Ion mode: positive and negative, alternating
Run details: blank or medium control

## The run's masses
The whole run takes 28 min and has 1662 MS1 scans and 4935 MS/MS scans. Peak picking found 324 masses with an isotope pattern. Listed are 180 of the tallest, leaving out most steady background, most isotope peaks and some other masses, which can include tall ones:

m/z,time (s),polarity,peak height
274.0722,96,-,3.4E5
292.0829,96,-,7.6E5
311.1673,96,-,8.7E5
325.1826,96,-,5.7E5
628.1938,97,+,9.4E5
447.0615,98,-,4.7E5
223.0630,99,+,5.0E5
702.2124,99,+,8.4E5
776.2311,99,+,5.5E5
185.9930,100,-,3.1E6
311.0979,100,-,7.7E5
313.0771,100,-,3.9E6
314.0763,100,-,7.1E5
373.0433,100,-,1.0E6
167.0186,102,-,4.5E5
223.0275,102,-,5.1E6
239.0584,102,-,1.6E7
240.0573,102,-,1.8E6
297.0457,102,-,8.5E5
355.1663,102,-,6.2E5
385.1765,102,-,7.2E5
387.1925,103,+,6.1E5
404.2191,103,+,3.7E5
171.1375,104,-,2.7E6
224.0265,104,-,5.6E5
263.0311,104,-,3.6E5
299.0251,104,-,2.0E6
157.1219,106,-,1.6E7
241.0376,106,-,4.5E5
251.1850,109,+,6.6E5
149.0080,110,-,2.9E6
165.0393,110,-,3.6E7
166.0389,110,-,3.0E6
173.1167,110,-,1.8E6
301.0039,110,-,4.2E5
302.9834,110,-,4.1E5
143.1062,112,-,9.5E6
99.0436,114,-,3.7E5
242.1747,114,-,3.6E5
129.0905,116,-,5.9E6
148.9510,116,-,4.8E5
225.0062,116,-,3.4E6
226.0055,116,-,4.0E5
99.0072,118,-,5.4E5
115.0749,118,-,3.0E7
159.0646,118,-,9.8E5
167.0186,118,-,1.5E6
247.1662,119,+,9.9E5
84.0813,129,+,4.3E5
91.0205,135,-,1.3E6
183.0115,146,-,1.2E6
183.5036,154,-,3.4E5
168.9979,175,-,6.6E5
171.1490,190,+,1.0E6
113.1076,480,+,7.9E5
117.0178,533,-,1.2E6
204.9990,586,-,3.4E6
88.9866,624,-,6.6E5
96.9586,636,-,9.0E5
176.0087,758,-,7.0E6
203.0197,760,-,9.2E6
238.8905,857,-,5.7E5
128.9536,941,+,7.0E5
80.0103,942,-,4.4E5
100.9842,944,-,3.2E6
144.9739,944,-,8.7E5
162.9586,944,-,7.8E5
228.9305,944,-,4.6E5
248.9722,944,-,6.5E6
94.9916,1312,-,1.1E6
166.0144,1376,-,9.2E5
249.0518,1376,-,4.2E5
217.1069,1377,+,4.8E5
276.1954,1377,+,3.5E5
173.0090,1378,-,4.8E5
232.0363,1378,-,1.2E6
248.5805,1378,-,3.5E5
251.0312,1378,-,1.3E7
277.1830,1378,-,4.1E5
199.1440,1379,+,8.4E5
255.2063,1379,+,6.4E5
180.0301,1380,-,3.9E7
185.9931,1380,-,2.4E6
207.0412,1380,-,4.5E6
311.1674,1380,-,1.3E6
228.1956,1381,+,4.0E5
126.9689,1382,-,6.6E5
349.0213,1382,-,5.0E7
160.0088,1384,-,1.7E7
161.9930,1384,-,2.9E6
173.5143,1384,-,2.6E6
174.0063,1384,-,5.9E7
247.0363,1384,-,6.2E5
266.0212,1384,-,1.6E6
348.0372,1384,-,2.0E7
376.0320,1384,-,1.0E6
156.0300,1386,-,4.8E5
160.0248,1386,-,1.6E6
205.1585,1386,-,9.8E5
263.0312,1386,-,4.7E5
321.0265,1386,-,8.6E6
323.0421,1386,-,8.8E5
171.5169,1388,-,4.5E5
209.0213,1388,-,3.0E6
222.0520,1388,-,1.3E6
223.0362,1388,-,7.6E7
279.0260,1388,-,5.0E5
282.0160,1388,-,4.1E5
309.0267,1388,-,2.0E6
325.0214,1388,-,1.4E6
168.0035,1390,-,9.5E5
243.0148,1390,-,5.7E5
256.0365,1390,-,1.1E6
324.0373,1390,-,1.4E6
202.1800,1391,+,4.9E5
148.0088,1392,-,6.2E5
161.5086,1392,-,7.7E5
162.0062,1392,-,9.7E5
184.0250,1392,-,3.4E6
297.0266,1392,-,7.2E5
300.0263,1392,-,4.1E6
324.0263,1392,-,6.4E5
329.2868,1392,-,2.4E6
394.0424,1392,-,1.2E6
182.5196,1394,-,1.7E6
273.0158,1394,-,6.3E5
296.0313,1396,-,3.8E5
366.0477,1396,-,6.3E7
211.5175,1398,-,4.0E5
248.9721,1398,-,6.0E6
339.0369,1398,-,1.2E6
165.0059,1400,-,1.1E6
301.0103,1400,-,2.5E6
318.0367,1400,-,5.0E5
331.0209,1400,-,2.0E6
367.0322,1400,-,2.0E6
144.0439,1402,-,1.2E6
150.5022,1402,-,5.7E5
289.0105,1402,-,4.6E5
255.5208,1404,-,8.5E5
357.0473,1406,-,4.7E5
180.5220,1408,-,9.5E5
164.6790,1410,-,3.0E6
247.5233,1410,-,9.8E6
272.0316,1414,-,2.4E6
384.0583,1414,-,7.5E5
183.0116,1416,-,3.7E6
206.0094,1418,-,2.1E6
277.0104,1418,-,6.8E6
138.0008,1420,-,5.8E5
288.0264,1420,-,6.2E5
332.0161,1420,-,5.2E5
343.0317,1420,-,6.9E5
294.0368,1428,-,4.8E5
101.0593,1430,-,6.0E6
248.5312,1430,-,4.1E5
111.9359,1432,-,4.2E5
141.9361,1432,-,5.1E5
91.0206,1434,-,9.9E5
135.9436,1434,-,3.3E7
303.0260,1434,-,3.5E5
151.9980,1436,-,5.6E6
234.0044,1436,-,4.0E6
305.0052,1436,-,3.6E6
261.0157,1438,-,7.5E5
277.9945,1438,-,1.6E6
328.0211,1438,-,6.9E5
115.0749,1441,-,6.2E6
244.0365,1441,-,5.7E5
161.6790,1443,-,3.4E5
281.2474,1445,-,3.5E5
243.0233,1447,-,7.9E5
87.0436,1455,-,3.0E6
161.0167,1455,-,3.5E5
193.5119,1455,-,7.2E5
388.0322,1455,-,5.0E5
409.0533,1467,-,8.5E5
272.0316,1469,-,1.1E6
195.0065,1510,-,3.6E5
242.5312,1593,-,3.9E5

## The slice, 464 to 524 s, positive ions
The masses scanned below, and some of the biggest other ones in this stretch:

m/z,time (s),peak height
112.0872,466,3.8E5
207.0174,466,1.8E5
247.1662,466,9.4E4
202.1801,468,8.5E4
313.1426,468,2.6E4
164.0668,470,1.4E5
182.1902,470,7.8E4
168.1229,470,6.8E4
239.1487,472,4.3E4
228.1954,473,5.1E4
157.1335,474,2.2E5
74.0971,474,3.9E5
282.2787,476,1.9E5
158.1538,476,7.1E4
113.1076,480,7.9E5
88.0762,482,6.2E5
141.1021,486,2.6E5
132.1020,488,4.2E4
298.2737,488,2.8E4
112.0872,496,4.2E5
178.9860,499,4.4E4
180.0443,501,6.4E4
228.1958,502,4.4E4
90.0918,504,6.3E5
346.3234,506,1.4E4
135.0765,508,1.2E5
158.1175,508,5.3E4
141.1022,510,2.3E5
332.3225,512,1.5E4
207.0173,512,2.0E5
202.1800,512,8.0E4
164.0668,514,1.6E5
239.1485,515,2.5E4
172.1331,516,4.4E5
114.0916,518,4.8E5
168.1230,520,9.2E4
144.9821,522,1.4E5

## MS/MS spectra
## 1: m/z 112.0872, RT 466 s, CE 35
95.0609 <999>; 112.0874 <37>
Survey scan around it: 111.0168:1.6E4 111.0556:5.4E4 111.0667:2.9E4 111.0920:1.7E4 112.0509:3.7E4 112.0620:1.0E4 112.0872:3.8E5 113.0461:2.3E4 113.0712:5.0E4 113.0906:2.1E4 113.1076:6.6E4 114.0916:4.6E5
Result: Tentative composition C5H10N3+. This ion alone may not settle the call.
Assigned peaks: 95.0609 C5H7N2+ | 112.0874 C5H10N3+ (precursor)

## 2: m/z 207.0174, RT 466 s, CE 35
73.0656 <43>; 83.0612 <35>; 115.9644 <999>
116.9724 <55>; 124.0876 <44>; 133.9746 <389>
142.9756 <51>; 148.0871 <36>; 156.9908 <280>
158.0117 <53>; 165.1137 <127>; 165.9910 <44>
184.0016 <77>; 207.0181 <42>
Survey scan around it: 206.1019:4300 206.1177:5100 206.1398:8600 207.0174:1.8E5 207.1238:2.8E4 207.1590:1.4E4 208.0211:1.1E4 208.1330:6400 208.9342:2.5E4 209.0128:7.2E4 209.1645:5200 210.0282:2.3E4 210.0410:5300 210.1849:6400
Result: Reads as inorganic or metal-containing ion.

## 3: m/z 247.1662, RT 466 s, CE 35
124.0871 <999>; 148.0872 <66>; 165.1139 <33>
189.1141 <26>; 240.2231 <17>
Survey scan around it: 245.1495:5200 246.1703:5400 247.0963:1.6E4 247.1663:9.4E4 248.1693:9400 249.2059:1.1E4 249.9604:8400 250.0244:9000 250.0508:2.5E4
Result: Tentative composition C12H19N6+. This scan alone may not settle the call.
Assigned peaks: 124.0871 C6H10N3+ | 148.0872 C8H10N3+

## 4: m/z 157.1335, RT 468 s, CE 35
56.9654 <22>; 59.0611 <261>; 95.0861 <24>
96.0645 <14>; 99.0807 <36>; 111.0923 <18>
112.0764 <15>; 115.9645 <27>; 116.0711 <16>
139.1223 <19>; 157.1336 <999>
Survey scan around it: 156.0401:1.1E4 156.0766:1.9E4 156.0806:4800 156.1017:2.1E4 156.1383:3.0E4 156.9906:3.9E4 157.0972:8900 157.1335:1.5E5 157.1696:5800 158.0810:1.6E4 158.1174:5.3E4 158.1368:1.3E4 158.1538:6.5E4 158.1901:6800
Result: Likely formula C8H16N2O ([M+H]+, ion C8H17N2O+).
Assigned peaks: 59.0611 C2H7N2+ | 95.0861 C7H11+ | 99.0807 C6H11O+ | 111.0923 C6H11N2+ | 112.0764 C6H10NO+ | 139.1223 C8H15N2+ | 157.1336 C8H17N2O+ (precursor)

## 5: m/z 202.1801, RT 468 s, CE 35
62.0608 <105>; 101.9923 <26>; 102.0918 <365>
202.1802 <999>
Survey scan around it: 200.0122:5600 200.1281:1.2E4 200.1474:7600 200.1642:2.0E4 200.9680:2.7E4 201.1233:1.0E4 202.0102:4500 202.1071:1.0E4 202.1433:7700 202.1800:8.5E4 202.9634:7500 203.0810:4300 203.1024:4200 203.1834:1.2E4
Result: Tentative composition C11H24NO2+.
Possible structures for C11H23NO2 [M+H]+ (probability): 4-Hydroxy-1-(2-hydroxyethyl)-2,2,6,6-tetramethylpiperidine, CC1(C)CC(O)CC(C)(C)N1CCO: 36% | other: 64%
Assigned peaks: 62.0608 C2H8NO+ | 102.0918 C5H12NO+ | 202.1802 C11H24NO2+ (precursor)

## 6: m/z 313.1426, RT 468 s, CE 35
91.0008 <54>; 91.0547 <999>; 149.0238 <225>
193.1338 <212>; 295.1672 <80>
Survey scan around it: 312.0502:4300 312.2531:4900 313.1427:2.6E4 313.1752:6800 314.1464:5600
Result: [M+H]+ of C19H20O4; probably Benzyl butyl phthalate, CCCCOC(=O)c1ccccc1C(=O)OCc1ccccc1 or a near isomer.
Assigned peaks: 91.0547 C7H7+ | 149.0238 C8H5O3+

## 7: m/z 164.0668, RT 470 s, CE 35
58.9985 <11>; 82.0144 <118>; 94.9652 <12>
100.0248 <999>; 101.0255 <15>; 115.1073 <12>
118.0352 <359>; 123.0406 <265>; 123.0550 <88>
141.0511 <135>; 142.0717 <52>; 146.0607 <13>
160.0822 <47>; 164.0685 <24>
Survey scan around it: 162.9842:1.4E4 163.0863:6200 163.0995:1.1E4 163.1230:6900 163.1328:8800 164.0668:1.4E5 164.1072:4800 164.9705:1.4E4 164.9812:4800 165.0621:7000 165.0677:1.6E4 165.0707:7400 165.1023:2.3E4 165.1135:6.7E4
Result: Reads as magnesium adduct ion (MgC6H10N3O+).

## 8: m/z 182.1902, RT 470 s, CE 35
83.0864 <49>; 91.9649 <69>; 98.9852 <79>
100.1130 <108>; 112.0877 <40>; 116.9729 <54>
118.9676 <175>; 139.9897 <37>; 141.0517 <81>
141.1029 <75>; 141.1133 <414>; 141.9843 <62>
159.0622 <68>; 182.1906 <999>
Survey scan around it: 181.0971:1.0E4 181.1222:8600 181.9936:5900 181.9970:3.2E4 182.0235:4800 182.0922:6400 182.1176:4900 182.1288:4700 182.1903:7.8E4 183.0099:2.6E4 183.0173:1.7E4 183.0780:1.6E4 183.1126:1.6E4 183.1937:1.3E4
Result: Tentative composition C12H24N+.

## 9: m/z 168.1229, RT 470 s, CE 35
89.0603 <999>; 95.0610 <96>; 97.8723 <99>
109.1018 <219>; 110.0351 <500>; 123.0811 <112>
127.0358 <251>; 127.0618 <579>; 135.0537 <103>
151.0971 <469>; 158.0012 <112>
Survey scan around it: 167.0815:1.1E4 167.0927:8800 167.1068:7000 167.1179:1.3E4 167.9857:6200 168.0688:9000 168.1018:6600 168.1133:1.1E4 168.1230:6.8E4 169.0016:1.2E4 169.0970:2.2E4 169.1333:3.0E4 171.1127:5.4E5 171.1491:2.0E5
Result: Tentatively Triethylene glycol, OCCOCCOCCO or a related isomer (C6H14O4, [M+NH4]+).

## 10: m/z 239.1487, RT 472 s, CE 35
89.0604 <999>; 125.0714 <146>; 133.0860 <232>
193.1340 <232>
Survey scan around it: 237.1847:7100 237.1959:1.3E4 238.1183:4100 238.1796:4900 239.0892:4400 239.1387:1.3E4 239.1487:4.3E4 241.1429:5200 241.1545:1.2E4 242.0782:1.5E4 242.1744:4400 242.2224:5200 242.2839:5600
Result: Tentatively pentaethylene glycol, OCCOCCOCCOCCOCCO (C10H22O6, [M+H]+).
Possible structures for C10H22O6 [M+H]+ (probability): pentaethylene glycol, OCCOCCOCCOCCOCCO: 54% | other: 46%
Assigned peaks: 89.0604 C4H9O2+ | 133.0860 C6H13O3+

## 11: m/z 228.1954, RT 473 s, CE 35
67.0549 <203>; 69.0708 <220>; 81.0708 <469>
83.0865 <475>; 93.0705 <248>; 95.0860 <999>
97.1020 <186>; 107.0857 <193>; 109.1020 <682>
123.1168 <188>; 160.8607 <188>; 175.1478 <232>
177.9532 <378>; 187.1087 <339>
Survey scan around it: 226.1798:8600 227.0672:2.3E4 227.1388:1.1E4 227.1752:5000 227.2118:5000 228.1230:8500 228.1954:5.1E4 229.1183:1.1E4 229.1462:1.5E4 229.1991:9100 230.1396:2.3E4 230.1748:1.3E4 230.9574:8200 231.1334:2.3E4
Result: Composition C13H26NO2+; not identified further. This scan alone may not settle the call.
Assigned peaks: 67.0549 C5H7+ | 69.0708 C5H9+ | 81.0708 C6H9+ | 83.0865 C6H11+ | 93.0705 C7H9+ | 95.0860 C7H11+ | 97.1020 C7H13+ | 107.0857 C8H11+ | 109.1020 C8H13+ | 123.1168 C9H15+ | 175.1478 C13H19+

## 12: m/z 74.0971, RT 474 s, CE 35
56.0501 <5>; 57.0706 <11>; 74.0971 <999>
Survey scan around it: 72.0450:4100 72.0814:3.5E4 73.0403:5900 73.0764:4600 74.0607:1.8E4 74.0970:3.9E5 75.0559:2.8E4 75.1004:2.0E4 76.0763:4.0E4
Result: Tentative composition C4H12N+.
Assigned peaks: 57.0706 C4H9+ | 74.0971 C4H12N+ (precursor)

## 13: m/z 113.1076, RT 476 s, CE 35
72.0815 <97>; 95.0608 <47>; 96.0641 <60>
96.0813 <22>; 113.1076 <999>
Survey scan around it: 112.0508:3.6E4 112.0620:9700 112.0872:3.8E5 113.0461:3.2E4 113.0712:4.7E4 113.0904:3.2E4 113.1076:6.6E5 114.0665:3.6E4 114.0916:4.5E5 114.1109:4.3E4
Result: Composition C6H13N2+; not identified further.
Assigned peaks: 72.0815 C4H10N+ | 96.0813 C6H10N+ | 113.1076 C6H13N2+ (precursor)

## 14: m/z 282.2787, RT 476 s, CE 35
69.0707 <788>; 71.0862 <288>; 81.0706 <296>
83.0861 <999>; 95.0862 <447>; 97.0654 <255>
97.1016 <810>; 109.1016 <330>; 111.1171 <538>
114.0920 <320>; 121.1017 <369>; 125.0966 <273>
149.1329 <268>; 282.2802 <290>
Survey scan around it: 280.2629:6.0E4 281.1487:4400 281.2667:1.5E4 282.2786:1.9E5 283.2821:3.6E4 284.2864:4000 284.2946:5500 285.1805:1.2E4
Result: Likely formula C18H35NO ([M+H]+, ion C18H36NO+).
Assigned peaks: 69.0707 C5H9+ | 71.0862 C5H11+ | 81.0706 C6H9+ | 83.0861 C6H11+ | 95.0862 C7H11+ | 97.0654 C6H9O+ | 97.1016 C7H13+ | 109.1016 C8H13+ | 111.1171 C8H15+ | 114.0920 C6H12NO+ | 121.1017 C9H13+ | 125.0966 C8H13O+ | 149.1329 C11H17+ | 282.2802 C18H36NO+ (precursor)

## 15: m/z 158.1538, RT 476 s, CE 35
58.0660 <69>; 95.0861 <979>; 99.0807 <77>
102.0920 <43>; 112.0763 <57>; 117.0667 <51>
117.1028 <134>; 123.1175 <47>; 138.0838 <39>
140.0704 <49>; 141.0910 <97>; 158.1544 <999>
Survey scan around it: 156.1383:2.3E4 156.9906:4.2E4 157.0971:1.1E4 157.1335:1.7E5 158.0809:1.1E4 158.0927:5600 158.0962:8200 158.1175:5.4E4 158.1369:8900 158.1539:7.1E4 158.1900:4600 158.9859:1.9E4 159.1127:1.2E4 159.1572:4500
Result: Composition C9H20NO+; not identified further.
Assigned peaks: 58.0660 C3H8N+ | 95.0861 C7H11+ | 99.0807 C6H11O+ | 102.0920 C5H12NO+ | 123.1175 C9H15+ | 158.1544 C9H20NO+ (precursor)

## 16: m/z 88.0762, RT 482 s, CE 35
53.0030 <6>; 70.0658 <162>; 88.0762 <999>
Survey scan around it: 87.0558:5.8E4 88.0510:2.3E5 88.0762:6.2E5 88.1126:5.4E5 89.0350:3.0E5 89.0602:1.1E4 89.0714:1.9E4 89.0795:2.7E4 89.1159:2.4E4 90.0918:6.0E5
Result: Composition C4H10NO+; not identified further. This scan alone may not settle the call. The spectrum may be mixed.
Possible structures for C4H9NO [M+H]+ (probability): 2-(1-Aziridinyl)ethanol, OCCN1CC1: 9% | (1-methylaziridin-2-yl)methanol, CN1CC1CO: 4% | 3-aminobut-3-en-2-ol, C=C(N)C(C)O: 3% | 2-(methylamino)prop-2-en-1-ol, C=C(CO)NC: 3% | other: 81%
Assigned peaks: 70.0658 C4H8N+ | 88.0762 C4H10NO+ (precursor)

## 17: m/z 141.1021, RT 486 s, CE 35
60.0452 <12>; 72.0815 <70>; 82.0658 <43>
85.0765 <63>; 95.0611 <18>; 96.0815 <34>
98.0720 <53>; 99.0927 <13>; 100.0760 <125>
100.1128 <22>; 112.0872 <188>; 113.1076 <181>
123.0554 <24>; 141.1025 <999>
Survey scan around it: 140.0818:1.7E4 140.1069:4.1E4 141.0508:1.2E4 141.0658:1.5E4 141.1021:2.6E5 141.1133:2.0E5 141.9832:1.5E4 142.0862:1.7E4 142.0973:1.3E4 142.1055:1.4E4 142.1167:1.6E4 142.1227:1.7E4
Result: Composition C7H13N2O+; not identified further.
Assigned peaks: 60.0452 C2H6NO+ | 72.0815 C4H10N+ | 82.0658 C5H8N+ | 85.0765 C4H9N2+ | 95.0611 C5H7N2+ | 96.0815 C6H10N+ | 99.0927 C5H11N2+ | 100.0760 C5H10NO+ | 113.1076 C6H13N2+ | 141.1025 C7H13N2O+ (precursor)

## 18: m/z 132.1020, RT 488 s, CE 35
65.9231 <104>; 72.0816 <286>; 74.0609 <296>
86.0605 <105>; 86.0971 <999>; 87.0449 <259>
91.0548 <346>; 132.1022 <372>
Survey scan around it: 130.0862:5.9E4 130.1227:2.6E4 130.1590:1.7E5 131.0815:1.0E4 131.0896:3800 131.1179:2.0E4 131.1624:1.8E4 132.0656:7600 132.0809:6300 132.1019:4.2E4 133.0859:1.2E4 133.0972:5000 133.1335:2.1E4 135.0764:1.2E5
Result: Likely formula C6H13NO2 ([M+H]+, ion C6H14NO2+).
Possible structures for C6H13NO2 [M+H]+ (probability): Leucine, CC(C)CC(N)C(=O)O: 12% | 2-(ethylamino)-2-methylpropanoic acid, CCNC(C)(C)C(=O)O: 4% | other: 84%
Assigned peaks: 72.0816 C4H10N+ | 74.0609 C3H8NO+ | 86.0605 C4H8NO+ | 86.0971 C5H12N+ | 87.0449 C4H7O2+ | 132.1022 C6H14NO2+ (precursor)

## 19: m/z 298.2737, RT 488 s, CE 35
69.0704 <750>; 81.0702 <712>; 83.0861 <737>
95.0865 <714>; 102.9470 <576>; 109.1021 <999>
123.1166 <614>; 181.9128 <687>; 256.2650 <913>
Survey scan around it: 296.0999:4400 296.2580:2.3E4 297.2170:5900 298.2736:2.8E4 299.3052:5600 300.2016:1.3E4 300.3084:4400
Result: Composition C18H36NO2+; not identified further.
Assigned peaks: 69.0704 C5H9+ | 81.0702 C6H9+ | 83.0861 C6H11+ | 95.0865 C7H11+ | 109.1021 C8H13+ | 123.1166 C9H15+ | 256.2650 C16H34NO+

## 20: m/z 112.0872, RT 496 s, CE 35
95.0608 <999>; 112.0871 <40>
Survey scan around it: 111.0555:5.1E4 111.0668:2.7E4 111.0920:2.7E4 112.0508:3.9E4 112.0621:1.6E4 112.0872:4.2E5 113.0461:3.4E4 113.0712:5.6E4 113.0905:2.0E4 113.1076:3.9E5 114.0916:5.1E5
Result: Tentative composition C5H10N3+. This ion alone may not settle the call.
Assigned peaks: 95.0608 C5H7N2+ | 112.0871 C5H10N3+ (precursor)

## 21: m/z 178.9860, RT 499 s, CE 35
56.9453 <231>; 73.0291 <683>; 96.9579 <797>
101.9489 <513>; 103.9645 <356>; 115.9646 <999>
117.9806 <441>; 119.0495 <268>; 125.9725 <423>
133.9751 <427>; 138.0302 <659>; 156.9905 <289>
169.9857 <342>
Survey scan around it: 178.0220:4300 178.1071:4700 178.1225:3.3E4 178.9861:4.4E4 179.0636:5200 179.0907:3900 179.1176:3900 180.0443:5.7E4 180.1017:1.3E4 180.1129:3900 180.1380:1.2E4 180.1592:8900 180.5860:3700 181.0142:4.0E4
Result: Reads as inorganic or metal-containing ion.

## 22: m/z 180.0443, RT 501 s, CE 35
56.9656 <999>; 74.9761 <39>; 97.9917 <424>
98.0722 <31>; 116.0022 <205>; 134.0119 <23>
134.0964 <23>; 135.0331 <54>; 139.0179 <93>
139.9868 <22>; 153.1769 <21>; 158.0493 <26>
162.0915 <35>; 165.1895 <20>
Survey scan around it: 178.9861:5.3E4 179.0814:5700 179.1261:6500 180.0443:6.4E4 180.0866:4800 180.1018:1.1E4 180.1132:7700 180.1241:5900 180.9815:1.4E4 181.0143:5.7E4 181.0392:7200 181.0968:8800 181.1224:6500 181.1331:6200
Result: Reads as calcium adduct ion (CaC6H10N3O+).

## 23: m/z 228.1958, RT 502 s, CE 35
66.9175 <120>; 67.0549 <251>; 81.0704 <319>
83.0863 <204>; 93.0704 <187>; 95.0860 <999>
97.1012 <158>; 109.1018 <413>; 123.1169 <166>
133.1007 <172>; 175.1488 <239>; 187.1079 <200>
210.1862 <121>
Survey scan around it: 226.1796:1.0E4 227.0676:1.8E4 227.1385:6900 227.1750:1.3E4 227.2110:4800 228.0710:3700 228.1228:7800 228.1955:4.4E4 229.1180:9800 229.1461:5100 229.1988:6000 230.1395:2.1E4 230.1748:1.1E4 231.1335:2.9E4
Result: Tentative composition C13H26NO2+. The call may need more than this one scan.
Assigned peaks: 67.0549 C5H7+ | 81.0704 C6H9+ | 83.0863 C6H11+ | 93.0704 C7H9+ | 95.0860 C7H11+ | 97.1012 C7H13+ | 109.1018 C8H13+ | 123.1169 C9H15+ | 133.1007 C10H13+ | 175.1488 C13H19+ | 210.1862 C13H24NO+

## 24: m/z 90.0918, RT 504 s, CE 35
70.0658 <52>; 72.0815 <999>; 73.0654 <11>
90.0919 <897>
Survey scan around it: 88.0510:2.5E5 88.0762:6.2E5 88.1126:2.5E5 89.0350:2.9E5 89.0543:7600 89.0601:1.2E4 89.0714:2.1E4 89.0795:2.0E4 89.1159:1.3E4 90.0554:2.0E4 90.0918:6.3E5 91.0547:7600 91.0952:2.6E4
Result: Tentatively Dimethylethanolamine, CN(C)CCO or a related isomer (C4H11NO, [M+H]+).
Possible structures for C4H11NO [M+H]+ (probability): Dimethylethanolamine, CN(C)CCO: 23% | other: 77%
Assigned peaks: 72.0815 C4H10N+ | 90.0919 C4H12NO+ (precursor)

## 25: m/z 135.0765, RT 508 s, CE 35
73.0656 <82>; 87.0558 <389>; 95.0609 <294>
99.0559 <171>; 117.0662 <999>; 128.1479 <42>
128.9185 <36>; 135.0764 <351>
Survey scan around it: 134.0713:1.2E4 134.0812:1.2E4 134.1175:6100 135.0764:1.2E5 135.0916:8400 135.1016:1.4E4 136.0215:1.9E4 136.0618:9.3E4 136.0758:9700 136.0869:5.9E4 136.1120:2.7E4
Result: Likely formula C4H10N2O3 ([M+H]+, ion C4H11N2O3+).
Assigned peaks: 87.0558 C3H7N2O+ | 99.0559 C4H7N2O+ | 117.0662 C4H9N2O2+ | 135.0764 C4H11N2O3+ (precursor)

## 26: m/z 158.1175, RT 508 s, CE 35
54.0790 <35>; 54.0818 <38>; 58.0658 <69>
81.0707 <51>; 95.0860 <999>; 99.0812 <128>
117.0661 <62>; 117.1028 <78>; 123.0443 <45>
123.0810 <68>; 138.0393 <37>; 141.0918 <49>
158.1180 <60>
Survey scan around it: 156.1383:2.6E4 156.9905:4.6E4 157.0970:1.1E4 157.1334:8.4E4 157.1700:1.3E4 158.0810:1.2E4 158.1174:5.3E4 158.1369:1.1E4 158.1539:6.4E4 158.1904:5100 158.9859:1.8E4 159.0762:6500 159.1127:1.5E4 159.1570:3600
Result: Composition C8H16NO2+; not identified further.
Possible structures for C8H15NO2 [M+H]+ (probability): tranexamic acid, NCC1CCC(C(=O)O)CC1: 25% | other: 75%
Assigned peaks: 81.0707 C6H9+ | 95.0860 C7H11+ | 99.0812 C6H11O+ | 123.0810 C8H11O+ | 141.0918 C8H13O2+ | 158.1180 C8H16NO2+ (precursor)

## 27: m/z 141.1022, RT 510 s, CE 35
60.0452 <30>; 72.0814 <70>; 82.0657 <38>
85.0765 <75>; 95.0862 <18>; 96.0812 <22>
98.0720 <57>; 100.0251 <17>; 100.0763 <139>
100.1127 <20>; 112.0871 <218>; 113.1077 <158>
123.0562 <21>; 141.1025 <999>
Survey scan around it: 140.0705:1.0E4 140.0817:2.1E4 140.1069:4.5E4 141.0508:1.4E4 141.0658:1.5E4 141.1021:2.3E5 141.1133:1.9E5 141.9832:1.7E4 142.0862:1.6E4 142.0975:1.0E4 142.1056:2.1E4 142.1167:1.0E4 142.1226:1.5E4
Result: Composition C7H13N2O+; not identified further. The spectrum may be mixed.
Assigned peaks: 60.0452 C2H6NO+ | 72.0814 C4H10N+ | 82.0657 C5H8N+ | 85.0765 C4H9N2+ | 96.0812 C6H10N+ | 100.0763 C5H10NO+ | 113.1077 C6H13N2+ | 141.1025 C7H13N2O+ (precursor)

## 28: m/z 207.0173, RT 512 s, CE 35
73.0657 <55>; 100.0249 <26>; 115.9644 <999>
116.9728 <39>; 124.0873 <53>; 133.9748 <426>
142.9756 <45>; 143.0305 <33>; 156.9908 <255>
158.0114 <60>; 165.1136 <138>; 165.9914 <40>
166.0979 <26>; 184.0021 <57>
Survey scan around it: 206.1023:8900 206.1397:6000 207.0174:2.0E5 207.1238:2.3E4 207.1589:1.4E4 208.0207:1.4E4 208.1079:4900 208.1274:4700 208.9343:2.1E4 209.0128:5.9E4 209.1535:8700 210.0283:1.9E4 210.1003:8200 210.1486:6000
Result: Reads as inorganic or metal-containing ion.

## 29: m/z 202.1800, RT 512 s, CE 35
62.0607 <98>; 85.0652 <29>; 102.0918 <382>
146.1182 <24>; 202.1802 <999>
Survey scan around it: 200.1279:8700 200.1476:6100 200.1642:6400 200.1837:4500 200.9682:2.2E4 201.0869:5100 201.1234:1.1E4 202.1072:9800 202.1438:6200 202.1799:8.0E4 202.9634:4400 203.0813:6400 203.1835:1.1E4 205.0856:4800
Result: Tentatively 4-Hydroxy-1-(2-hydroxyethyl)-2,2,6,6-tetramethylpiperidine, CC1(C)CC(O)CC(C)(C)N1CCO or a related isomer (C11H23NO2, [M+H]+).
Possible structures for C11H23NO2 [M+H]+ (probability): 4-Hydroxy-1-(2-hydroxyethyl)-2,2,6,6-tetramethylpiperidine, CC1(C)CC(O)CC(C)(C)N1CCO: 39% | 1-(2-hydroxyethyl)-2,2,5,6-tetramethylpiperidin-4-ol, CC1C(O)CC(C)(C)N(CCO)C1C: 4% | 1-(2-hydroxyethyl)-2,2,5,5-tetramethylpiperidin-4-ol, CC1(C)CN(CCO)C(C)(C)CC1O: 4% | other: 53%
Assigned peaks: 62.0607 C2H8NO+ | 85.0652 C5H9O+ | 102.0918 C5H12NO+ | 146.1182 C7H16NO2+ | 202.1802 C11H24NO2+ (precursor)

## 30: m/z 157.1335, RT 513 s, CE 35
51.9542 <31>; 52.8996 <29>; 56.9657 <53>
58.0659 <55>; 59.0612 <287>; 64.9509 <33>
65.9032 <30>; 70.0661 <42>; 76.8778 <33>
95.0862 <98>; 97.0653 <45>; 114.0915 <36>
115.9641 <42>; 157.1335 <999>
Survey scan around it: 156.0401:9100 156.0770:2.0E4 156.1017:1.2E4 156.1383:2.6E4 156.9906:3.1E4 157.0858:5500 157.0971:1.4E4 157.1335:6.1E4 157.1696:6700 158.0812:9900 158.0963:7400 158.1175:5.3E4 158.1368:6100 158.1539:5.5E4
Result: Tentative composition C8H17N2O+. The call may need more than this one scan.
Assigned peaks: 58.0659 C3H8N+ | 59.0612 C2H7N2+ | 70.0661 C4H8N+ | 95.0862 C7H11+ | 97.0653 C6H9O+ | 114.0915 C6H12NO+ | 157.1335 C8H17N2O+ (precursor)

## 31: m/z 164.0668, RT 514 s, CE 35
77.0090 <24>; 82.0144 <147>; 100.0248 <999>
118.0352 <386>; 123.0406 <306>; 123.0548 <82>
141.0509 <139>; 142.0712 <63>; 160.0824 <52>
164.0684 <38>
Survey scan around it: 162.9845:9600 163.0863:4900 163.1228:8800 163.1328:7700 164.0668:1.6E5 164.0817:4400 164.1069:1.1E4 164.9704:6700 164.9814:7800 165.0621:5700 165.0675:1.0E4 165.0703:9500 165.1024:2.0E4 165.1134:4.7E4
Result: Reads as magnesium adduct ion (MgC6H10N3O+).

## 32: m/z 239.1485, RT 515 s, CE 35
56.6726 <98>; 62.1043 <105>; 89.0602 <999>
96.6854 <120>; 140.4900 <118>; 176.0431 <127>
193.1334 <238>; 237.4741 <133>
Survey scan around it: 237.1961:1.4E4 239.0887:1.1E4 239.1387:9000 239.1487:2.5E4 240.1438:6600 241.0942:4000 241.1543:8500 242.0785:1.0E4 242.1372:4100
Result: Tentatively pentaethylene glycol, OCCOCCOCCOCCOCCO (C10H22O6, [M+H]+). This scan alone may not settle the call.
Possible structures for C10H22O6 [M+H]+ (probability): pentaethylene glycol, OCCOCCOCCOCCOCCO: 52% | other: 48%
Assigned peaks: 89.0602 C4H9O2+

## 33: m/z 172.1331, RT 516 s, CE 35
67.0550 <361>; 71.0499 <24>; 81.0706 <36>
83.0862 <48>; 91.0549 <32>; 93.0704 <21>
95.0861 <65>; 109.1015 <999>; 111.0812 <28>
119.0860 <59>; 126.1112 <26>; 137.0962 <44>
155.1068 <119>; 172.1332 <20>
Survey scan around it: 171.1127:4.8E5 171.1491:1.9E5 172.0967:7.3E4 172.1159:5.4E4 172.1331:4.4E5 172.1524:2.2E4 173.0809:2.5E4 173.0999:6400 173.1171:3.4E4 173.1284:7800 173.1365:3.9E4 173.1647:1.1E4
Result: Composition C9H18NO2+; not identified further.
Assigned peaks: 67.0550 C5H7+ | 83.0862 C6H11+ | 95.0861 C7H11+ | 109.1015 C8H13+ | 119.0860 C9H11+ | 137.0962 C9H13O+ | 155.1068 C9H15O2+ | 172.1332 C9H18NO2+ (precursor)

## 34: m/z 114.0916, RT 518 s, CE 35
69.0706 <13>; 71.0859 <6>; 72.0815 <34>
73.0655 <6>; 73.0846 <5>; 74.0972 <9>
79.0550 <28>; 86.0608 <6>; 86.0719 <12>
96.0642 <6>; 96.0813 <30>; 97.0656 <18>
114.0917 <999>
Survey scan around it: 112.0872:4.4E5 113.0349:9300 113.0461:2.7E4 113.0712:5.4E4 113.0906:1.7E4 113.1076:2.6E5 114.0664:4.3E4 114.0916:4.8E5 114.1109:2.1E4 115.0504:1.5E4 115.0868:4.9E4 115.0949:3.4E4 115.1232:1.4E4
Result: Tentatively Caprolactam, OC1=NCCCCC1 (C6H11NO, [M+H]+).
Possible structures for C6H11NO [M+H]+ (probability): Caprolactam, OC1=NCCCCC1: 67% | other: 33%
Assigned peaks: 69.0706 C5H9+ | 71.0859 C5H11+ | 72.0815 C4H10N+ | 73.0655 C4H9O+ | 79.0550 C6H7+ | 86.0608 C4H8NO+ | 96.0813 C6H10N+ | 97.0656 C6H9O+ | 114.0917 C6H12NO+ (precursor)

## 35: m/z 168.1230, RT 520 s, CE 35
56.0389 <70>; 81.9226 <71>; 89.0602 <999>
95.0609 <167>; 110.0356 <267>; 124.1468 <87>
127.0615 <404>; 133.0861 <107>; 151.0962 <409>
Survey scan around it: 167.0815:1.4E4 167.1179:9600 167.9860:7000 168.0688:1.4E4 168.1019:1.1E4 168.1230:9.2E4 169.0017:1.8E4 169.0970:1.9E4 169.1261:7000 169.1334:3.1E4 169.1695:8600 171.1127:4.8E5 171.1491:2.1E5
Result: Tentatively Triethylene glycol, OCCOCCOCCO or a related isomer (C6H14O4, [M+NH4]+).
Possible structures for C6H14O4 [M+NH4]+ (probability): Triethylene glycol, OCCOCCOCCO: 50% | other: 50%
Assigned peaks: 89.0602 C4H9O2+ | 133.0861 C6H13O3+ | 151.0962 C6H15O4+

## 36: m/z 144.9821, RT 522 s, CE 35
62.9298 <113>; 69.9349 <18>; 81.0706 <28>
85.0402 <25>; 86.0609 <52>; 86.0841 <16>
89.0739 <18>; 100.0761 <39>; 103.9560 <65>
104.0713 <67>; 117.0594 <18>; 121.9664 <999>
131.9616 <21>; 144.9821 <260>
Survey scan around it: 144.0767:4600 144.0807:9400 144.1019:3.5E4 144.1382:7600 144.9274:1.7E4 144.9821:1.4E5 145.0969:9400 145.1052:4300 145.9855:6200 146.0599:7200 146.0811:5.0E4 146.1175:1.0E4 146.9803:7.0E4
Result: Reads as inorganic or metal-containing ion.

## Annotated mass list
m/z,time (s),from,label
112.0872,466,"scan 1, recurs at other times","tentatively C5H10N3+ (perhaps background, or a peak's tail)"
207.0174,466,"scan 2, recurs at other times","probably an inorganic or metal-containing ion (perhaps background, or a peak's tail)"
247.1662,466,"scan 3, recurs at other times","tentatively C12H19N6+ (perhaps background, or a peak's tail)"
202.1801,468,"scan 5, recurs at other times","tentatively C11H24NO2+ (perhaps background, or a peak's tail)"
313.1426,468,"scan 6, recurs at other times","likely Benzyl butyl phthalate or an isomer, C19H20O4 [M+H]+, usually a lab contaminant (perhaps background, or a peak's tail)"
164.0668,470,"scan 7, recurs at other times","probably a magnesium adduct ion (perhaps background, or a peak's tail)"
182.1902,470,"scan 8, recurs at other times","tentatively C12H24N+ (perhaps background, or a peak's tail)"
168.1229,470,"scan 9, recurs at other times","tentatively Triethylene glycol or an isomer, C6H14O4 [M+NH4]+, usually a lab contaminant (perhaps background, or a peak's tail)"
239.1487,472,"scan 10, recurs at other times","tentatively pentaethylene glycol, C10H22O6 [M+H]+, usually a lab contaminant (perhaps background, or a peak's tail)"
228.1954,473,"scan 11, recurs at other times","probably C13H26NO2+ (perhaps background, or a peak's tail)"
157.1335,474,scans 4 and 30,probably C8H16N2O [M+H]+
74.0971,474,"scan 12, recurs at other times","tentatively C4H12N+ (perhaps background, or a peak's tail)"
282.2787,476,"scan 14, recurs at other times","probably C18H35NO [M+H]+ (perhaps background, or a peak's tail)"
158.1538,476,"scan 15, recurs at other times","C9H20NO+ (perhaps background, or a peak's tail)"
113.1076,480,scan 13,C6H13N2+
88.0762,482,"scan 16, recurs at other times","probably C4H10NO+ (the spectrum may be mixed) (perhaps background, or a peak's tail)"
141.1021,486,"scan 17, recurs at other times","C7H13N2O+ (perhaps background, or a peak's tail)"
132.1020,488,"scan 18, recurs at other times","probably C6H13NO2 [M+H]+ (perhaps background, or a peak's tail)"
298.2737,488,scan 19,C18H36NO2+
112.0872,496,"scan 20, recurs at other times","tentatively C5H10N3+ (perhaps background, or a peak's tail)"
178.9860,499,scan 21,probably an inorganic or metal-containing ion
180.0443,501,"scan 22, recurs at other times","probably a calcium adduct ion (perhaps background, or a peak's tail)"
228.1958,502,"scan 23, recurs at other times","tentatively C13H26NO2+ (perhaps background, or a peak's tail)"
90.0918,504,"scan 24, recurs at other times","tentatively Dimethylethanolamine or an isomer, C4H11NO [M+H]+ (perhaps background, or a peak's tail)"
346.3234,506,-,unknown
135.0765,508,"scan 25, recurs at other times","probably C4H10N2O3 [M+H]+ (perhaps background, or a peak's tail)"
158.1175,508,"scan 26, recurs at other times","C8H16NO2+ (perhaps background, or a peak's tail)"
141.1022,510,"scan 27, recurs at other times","C7H13N2O+ (the spectrum may be mixed) (perhaps background, or a peak's tail)"
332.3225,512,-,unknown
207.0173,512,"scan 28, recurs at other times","probably an inorganic or metal-containing ion (perhaps background, or a peak's tail)"
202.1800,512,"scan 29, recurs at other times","tentatively 4-Hydroxy-1-(2-hydroxyethyl)-2,2,6,6-tetramethylpiperidine or an isomer, C11H23NO2 [M+H]+, usually a lab contaminant (perhaps background, or a peak's tail)"
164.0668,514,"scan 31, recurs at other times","probably a magnesium adduct ion (perhaps background, or a peak's tail)"
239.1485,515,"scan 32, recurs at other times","tentatively pentaethylene glycol, C10H22O6 [M+H]+, usually a lab contaminant (perhaps background, or a peak's tail)"
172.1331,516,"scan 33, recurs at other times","C9H18NO2+ (perhaps background, or a peak's tail)"
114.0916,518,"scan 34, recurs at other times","tentatively Caprolactam, C6H11NO [M+H]+, usually a lab contaminant (perhaps background, or a peak's tail)"
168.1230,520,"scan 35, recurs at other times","tentatively Triethylene glycol or an isomer, C6H14O4 [M+NH4]+, usually a lab contaminant (perhaps background, or a peak's tail)"
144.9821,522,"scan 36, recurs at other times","probably an inorganic or metal-containing ion (perhaps background, or a peak's tail)"